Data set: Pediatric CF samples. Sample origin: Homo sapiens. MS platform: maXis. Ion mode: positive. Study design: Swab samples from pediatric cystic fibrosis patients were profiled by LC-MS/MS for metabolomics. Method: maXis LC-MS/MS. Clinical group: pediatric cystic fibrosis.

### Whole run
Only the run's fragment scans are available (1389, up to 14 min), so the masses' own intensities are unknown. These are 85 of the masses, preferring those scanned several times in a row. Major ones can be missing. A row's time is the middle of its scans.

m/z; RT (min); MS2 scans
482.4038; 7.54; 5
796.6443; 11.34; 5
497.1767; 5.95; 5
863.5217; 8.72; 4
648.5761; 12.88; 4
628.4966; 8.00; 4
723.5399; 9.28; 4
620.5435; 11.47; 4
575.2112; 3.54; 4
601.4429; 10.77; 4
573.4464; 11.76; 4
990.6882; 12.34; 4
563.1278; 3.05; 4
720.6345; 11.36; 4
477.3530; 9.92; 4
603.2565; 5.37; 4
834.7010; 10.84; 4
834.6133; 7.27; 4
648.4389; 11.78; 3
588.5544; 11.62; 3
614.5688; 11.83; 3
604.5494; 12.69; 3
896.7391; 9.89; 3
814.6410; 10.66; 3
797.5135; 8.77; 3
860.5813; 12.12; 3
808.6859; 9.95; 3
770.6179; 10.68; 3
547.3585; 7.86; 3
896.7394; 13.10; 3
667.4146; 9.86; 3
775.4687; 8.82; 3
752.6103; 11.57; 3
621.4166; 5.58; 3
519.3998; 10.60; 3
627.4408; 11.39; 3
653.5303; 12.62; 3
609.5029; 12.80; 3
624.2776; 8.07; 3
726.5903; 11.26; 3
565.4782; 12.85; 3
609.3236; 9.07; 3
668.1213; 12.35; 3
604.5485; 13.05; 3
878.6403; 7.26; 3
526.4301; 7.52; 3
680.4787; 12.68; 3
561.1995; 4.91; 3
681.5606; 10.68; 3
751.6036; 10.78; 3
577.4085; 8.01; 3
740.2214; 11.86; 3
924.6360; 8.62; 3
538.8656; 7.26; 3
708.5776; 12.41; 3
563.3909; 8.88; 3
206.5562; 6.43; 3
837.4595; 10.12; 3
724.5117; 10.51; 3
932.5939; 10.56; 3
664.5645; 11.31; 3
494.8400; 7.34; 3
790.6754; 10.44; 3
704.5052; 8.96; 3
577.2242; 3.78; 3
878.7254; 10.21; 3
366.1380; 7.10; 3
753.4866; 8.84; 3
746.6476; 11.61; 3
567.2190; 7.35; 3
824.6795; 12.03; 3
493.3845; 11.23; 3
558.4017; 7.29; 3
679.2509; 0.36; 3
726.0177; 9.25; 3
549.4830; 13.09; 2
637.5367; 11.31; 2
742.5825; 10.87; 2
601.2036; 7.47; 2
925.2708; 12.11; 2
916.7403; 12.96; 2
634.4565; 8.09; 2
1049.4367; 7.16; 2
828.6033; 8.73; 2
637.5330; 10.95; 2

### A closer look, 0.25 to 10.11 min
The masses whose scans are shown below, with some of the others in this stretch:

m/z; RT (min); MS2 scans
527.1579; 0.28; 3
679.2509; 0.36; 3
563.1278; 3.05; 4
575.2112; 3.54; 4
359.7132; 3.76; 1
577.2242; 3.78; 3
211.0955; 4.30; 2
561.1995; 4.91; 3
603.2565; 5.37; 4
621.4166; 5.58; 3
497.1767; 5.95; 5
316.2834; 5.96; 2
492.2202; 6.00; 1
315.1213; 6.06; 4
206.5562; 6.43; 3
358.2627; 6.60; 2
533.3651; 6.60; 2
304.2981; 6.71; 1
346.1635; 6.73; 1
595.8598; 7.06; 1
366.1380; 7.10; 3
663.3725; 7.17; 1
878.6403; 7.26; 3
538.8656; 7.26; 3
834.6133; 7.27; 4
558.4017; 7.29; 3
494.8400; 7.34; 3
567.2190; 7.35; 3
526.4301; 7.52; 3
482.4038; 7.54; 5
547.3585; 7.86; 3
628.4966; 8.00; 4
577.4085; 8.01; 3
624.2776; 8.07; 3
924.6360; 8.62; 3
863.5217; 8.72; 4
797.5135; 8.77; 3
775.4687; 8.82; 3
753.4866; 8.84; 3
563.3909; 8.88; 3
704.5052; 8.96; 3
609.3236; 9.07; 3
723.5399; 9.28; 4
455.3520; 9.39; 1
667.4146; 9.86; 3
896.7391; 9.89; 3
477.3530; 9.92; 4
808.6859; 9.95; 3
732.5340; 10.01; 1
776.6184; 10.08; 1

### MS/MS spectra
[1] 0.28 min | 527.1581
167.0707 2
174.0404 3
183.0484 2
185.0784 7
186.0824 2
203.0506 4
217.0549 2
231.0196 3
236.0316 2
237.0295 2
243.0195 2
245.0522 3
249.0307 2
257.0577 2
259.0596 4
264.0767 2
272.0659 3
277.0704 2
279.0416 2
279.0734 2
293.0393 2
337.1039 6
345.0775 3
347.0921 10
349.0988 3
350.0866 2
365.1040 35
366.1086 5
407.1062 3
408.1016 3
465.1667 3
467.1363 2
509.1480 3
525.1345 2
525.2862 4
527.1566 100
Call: The ion is C18H32NaO16+.
Annotated peaks: m/z 167.0707 C9H11O3+; m/z 185.0784 C7H14NaO4+; m/z 217.0549 C5H13O9+; m/z 259.0596 C14H11O5+; m/z 277.0704 C14H13O6+; m/z 345.0775 C12H18NaO10+; m/z 347.0921 C12H20NaO10+; m/z 365.1040 C12H22NaO11+; m/z 467.1363 C16H28NaO14+; m/z 509.1480 C18H30NaO15+; m/z 527.1566 C18H32NaO16+ precursor

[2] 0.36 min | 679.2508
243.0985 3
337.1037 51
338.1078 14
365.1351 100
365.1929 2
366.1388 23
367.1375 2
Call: Level 4: C21H48N2O20P+.

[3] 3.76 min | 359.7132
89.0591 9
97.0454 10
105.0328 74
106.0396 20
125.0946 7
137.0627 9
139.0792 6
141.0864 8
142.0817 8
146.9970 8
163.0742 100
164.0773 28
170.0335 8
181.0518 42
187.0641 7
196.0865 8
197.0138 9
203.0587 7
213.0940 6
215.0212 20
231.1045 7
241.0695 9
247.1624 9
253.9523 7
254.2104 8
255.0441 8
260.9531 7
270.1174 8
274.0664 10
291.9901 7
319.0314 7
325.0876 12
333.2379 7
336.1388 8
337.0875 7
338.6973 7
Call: By mass alone: 106.0396 C5H4N3+, 89.0591 C4H9O2+.

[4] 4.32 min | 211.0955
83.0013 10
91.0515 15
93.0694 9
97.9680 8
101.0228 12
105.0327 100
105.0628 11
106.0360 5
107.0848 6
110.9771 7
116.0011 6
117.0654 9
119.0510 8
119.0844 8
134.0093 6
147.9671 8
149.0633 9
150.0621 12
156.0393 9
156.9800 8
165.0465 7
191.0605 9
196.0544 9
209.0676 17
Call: The ion is C11H15O4+.
Chance of each structure for C11H14O4 [M+H]+: Dimethyl carbate, COC(=O)C1C2C=CC(C2)C1C(=O)OC, p=0.24; 2-(2-Hydroxyethoxy)ethyl benzoate, O=C(OCCOCCO)c1ccccc1, p=0.06; other, p=0.70
Annotated peaks: m/z 93.0694 C7H9+; m/z 101.0228 C4H5O3+; m/z 105.0327 C7H5O+; m/z 107.0848 C8H11+; m/z 119.0844 C9H11+

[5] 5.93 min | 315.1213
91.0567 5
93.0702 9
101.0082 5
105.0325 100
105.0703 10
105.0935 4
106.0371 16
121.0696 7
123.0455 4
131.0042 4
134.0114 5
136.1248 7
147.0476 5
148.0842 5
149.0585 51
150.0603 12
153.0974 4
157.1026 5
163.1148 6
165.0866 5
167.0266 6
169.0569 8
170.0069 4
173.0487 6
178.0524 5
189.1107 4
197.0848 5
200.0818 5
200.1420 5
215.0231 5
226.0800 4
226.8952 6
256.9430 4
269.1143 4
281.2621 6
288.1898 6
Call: [M+H]+ of C18H18O5; a weak lead is Diethylene glycol dibenzoate, O=C(OCCOCCOC(=O)c1ccccc1)c1ccccc1 or something close to it.
Chance of each structure for C18H18O5 [M+H]+: Diethylene glycol dibenzoate, O=C(OCCOCCOC(=O)c1ccccc1)c1ccccc1, p=0.43; 2-[2-(2-benzoyloxyethoxy)ethyl]benzoic acid, O=C(OCCOCCc1ccccc1C(=O)O)c1ccccc1, p=0.03; other, p=0.54
Annotated peaks: m/z 93.0702 C7H9+; m/z 105.0325 C7H5O+; m/z 105.0703 C8H9+; m/z 149.0585 C9H9O2+

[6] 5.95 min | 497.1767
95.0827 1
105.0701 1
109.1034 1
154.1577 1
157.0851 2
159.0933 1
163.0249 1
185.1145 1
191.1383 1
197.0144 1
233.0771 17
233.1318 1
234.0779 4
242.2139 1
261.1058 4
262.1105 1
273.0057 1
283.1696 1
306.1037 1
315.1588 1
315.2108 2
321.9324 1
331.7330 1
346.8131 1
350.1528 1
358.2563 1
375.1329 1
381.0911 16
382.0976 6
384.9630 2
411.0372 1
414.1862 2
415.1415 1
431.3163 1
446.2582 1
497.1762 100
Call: Ion formula probably C25H30NaO9+. A better scan would help confirm this.

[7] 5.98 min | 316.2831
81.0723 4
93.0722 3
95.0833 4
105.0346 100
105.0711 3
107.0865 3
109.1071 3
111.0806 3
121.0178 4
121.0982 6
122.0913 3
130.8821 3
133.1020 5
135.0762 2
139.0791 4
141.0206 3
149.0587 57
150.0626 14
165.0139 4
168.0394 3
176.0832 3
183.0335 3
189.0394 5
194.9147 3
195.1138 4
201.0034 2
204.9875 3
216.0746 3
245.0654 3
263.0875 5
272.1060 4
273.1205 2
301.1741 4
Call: Ion formula probably C18H38NO3+. A better scan would help confirm this.

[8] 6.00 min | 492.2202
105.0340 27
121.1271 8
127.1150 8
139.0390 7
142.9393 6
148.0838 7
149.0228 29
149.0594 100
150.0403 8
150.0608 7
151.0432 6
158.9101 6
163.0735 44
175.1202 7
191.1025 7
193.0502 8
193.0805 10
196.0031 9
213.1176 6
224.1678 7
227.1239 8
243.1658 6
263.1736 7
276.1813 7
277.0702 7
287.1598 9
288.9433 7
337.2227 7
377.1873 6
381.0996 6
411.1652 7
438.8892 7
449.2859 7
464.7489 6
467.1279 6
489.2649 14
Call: Ion C25H34NO9+, likely [M+NH4]+ of C25H30O9; structure open. A better scan would help confirm this.
Annotated peaks: m/z 105.0340 C7H5O+; m/z 139.0390 C7H7O3+; m/z 149.0228 C8H5O3+; m/z 149.0594 C9H9O2+; m/z 277.0702 C14H13O6+; m/z 411.1652 C20H27O9+

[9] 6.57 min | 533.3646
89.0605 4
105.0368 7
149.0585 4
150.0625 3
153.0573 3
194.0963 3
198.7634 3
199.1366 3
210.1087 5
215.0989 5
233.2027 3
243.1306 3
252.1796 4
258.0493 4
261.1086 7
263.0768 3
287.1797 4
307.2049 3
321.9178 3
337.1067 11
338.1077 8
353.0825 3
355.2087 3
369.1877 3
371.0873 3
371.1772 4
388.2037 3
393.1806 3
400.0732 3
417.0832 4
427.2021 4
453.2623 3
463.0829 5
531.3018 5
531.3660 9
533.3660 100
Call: Unassigned.

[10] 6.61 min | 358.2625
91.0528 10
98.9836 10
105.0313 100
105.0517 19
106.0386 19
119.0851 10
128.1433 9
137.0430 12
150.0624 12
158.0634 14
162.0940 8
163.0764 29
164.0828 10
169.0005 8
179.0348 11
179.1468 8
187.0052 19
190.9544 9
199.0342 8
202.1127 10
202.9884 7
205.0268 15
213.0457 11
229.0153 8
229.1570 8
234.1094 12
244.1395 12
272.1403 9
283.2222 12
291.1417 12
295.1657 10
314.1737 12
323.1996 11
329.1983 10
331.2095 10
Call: By mass alone: 128.1433 C8H18N+, 119.0851 C9H11+.

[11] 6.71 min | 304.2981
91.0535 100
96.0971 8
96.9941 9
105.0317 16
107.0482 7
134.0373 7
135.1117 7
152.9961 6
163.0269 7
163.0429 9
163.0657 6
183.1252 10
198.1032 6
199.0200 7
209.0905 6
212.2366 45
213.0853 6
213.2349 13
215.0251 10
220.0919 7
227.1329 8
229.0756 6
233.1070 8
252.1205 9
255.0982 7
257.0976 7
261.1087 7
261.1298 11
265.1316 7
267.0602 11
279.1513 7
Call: The ion is C21H38N+.
Annotated peaks: m/z 91.0535 C7H7+; m/z 212.2366 C14H30N+

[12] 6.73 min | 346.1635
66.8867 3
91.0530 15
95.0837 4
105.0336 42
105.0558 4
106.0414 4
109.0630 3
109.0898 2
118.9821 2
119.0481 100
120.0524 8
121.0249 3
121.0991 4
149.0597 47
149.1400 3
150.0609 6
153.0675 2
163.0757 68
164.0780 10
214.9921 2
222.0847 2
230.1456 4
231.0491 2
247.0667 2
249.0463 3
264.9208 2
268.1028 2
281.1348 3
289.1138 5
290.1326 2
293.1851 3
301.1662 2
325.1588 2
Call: Ion C19H24NO5+, likely [M+NH4]+ of C19H20O5; structure open.
Chance of each structure for C19H20O5 [M+NH4]+: 2-(2-benzoyloxyethoxy)ethyl 4-methylbenzoate, Cc1ccc(C(=O)OCCOCCOC(=O)c2ccccc2)cc1, p=0.39; Cc1cccc(C(=O)OCCOCCOC(=O)c2ccccc2)c1 (in silico), p=0.04; other, p=0.57
Annotated peaks: m/z 91.0530 C7H7+; m/z 105.0336 C7H5O+; m/z 119.0481 C8H7O+; m/z 149.0597 C9H9O2+; m/z 163.0757 C10H11O2+

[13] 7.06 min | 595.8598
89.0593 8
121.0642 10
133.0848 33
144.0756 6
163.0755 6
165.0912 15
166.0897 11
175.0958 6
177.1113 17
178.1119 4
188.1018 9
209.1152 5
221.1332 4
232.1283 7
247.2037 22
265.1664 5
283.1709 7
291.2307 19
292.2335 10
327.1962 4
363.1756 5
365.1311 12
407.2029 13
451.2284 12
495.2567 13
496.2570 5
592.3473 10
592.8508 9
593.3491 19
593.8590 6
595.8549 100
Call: By mass alone: 165.0912 C10H13O2+, 144.0756 C5H10N3O2+, 89.0593 C4H9O2+.

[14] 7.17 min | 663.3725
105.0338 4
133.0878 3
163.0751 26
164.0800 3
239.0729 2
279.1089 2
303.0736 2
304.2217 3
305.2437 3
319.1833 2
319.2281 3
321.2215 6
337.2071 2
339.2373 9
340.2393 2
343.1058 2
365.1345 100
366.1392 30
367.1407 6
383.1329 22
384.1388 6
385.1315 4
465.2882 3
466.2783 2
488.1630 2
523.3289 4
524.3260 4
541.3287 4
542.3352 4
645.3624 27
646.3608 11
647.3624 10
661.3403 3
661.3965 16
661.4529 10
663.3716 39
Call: Losses from the precursor: H2O to 645.3624. Ranked ion formulas (unconfirmed): C37H51N4O7+, score 0.18.

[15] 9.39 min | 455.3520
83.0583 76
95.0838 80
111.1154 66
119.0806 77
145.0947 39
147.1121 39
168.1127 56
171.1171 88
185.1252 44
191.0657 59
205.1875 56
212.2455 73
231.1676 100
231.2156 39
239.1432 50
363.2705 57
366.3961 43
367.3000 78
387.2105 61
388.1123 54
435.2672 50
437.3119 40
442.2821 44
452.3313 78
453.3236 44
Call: Ion formula probably C30H47O3+. A better scan would help confirm this. Much of the strong signal is not assigned to this ion.

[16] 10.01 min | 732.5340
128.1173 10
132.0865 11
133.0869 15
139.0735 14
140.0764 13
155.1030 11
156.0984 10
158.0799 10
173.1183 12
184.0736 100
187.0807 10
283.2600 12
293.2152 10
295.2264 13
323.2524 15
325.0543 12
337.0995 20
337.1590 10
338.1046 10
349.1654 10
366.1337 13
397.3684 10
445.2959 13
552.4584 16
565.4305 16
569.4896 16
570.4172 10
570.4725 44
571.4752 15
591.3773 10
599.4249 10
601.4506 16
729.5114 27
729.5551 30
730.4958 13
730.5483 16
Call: By mass alone: 128.1173 C6H14N3+.

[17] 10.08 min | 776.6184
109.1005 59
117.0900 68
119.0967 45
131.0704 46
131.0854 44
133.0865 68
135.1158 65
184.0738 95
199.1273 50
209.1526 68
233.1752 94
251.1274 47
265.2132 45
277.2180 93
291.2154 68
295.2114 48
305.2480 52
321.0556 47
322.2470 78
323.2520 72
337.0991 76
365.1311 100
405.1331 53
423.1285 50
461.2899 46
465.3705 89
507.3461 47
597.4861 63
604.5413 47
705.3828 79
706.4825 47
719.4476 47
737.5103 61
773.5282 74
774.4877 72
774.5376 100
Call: Level 3: PC 35:0 | C43H86NO8P | [M+H]+. Only the total of carbons and double bonds is known.
Annotated peaks: m/z 109.1005 C8H13+; m/z 117.0900 C6H13O2+; m/z 131.0704 C6H11O3+; m/z 131.0854 C10H11+; m/z 135.1158 C10H15+; m/z 184.0738 C5H15NO4P+; m/z 209.1526 C13H21O2+; m/z 233.1752 C12H25O4+; m/z 251.1274 C14H19O4+; m/z 291.2154 C15H31O5+; m/z 305.2480 C20H33O2+; m/z 465.3705 C25H54O5P+; m/z 604.5413 C35H75NO4P+

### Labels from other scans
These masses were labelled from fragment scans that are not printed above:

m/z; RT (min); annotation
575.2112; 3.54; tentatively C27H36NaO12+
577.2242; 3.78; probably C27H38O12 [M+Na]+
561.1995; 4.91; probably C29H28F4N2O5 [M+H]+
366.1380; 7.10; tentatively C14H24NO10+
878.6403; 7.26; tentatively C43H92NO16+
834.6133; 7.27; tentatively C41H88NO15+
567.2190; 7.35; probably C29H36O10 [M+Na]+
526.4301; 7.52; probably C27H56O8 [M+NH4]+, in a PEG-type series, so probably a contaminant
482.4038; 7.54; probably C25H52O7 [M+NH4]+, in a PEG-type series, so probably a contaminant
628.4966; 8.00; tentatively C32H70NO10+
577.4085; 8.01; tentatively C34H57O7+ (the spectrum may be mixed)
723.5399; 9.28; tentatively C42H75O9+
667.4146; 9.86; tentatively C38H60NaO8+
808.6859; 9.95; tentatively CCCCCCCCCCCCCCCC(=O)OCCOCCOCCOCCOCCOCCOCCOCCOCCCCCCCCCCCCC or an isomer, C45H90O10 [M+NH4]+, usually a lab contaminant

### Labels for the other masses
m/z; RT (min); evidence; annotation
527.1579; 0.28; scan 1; C18H32NaO16+
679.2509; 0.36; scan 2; C21H48N2O20P+
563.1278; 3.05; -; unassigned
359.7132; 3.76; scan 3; unassigned
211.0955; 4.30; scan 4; C11H15O4+
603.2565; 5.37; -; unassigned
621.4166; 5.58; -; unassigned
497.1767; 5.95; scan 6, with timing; probably [M+Na]+ of the molecule that gives 492.2202 (C25H30O9)
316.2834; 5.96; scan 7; tentatively C18H38NO3+
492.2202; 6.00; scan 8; probably C25H30O9 [M+NH4]+
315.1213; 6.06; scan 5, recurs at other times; tentatively Diethylene glycol dibenzoate or an isomer, C18H18O5 [M+H]+, usually a lab contaminant (perhaps background, or a peak's tail)
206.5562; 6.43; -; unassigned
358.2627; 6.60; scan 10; unassigned
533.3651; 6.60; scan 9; unassigned
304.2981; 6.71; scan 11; C21H38N+
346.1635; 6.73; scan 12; probably C19H20O5 [M+NH4]+
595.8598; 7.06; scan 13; unassigned
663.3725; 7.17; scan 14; unassigned
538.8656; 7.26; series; likely an ethoxylated polymer, in a series 44.026 Da apart in neutral mass
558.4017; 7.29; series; likely an ethoxylated polymer, in a series 44.026 Da apart in neutral mass
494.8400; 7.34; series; likely an ethoxylated polymer, in a series 44.026 Da apart in neutral mass
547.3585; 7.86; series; likely an ethoxylated polymer, in a series 44.026 Da apart in neutral mass
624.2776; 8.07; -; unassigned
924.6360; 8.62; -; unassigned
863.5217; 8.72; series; likely an ethoxylated polymer, in a series 44.026 Da apart in neutral mass
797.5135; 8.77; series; likely an ethoxylated polymer, in a series 44.026 Da apart in neutral mass
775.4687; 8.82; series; likely an ethoxylated polymer, in a series 44.026 Da apart in neutral mass
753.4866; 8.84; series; likely an ethoxylated polymer, in a series 44.026 Da apart in neutral mass
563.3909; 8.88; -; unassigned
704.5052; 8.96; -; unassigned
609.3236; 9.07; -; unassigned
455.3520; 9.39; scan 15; tentatively C30H47O3+ (the spectrum may be mixed)
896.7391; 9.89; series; likely an ethoxylated polymer, in a series 44.026 Da apart in neutral mass
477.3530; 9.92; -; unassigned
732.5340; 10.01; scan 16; unassigned
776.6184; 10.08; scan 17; PC 35:0, C43H86NO8P [M+H]+

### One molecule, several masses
- At 6.00 min, 2 masses probably come from one molecule, C25H30O9: 492.2202 [M+NH4]+ and 497.1767 [M+Na]+.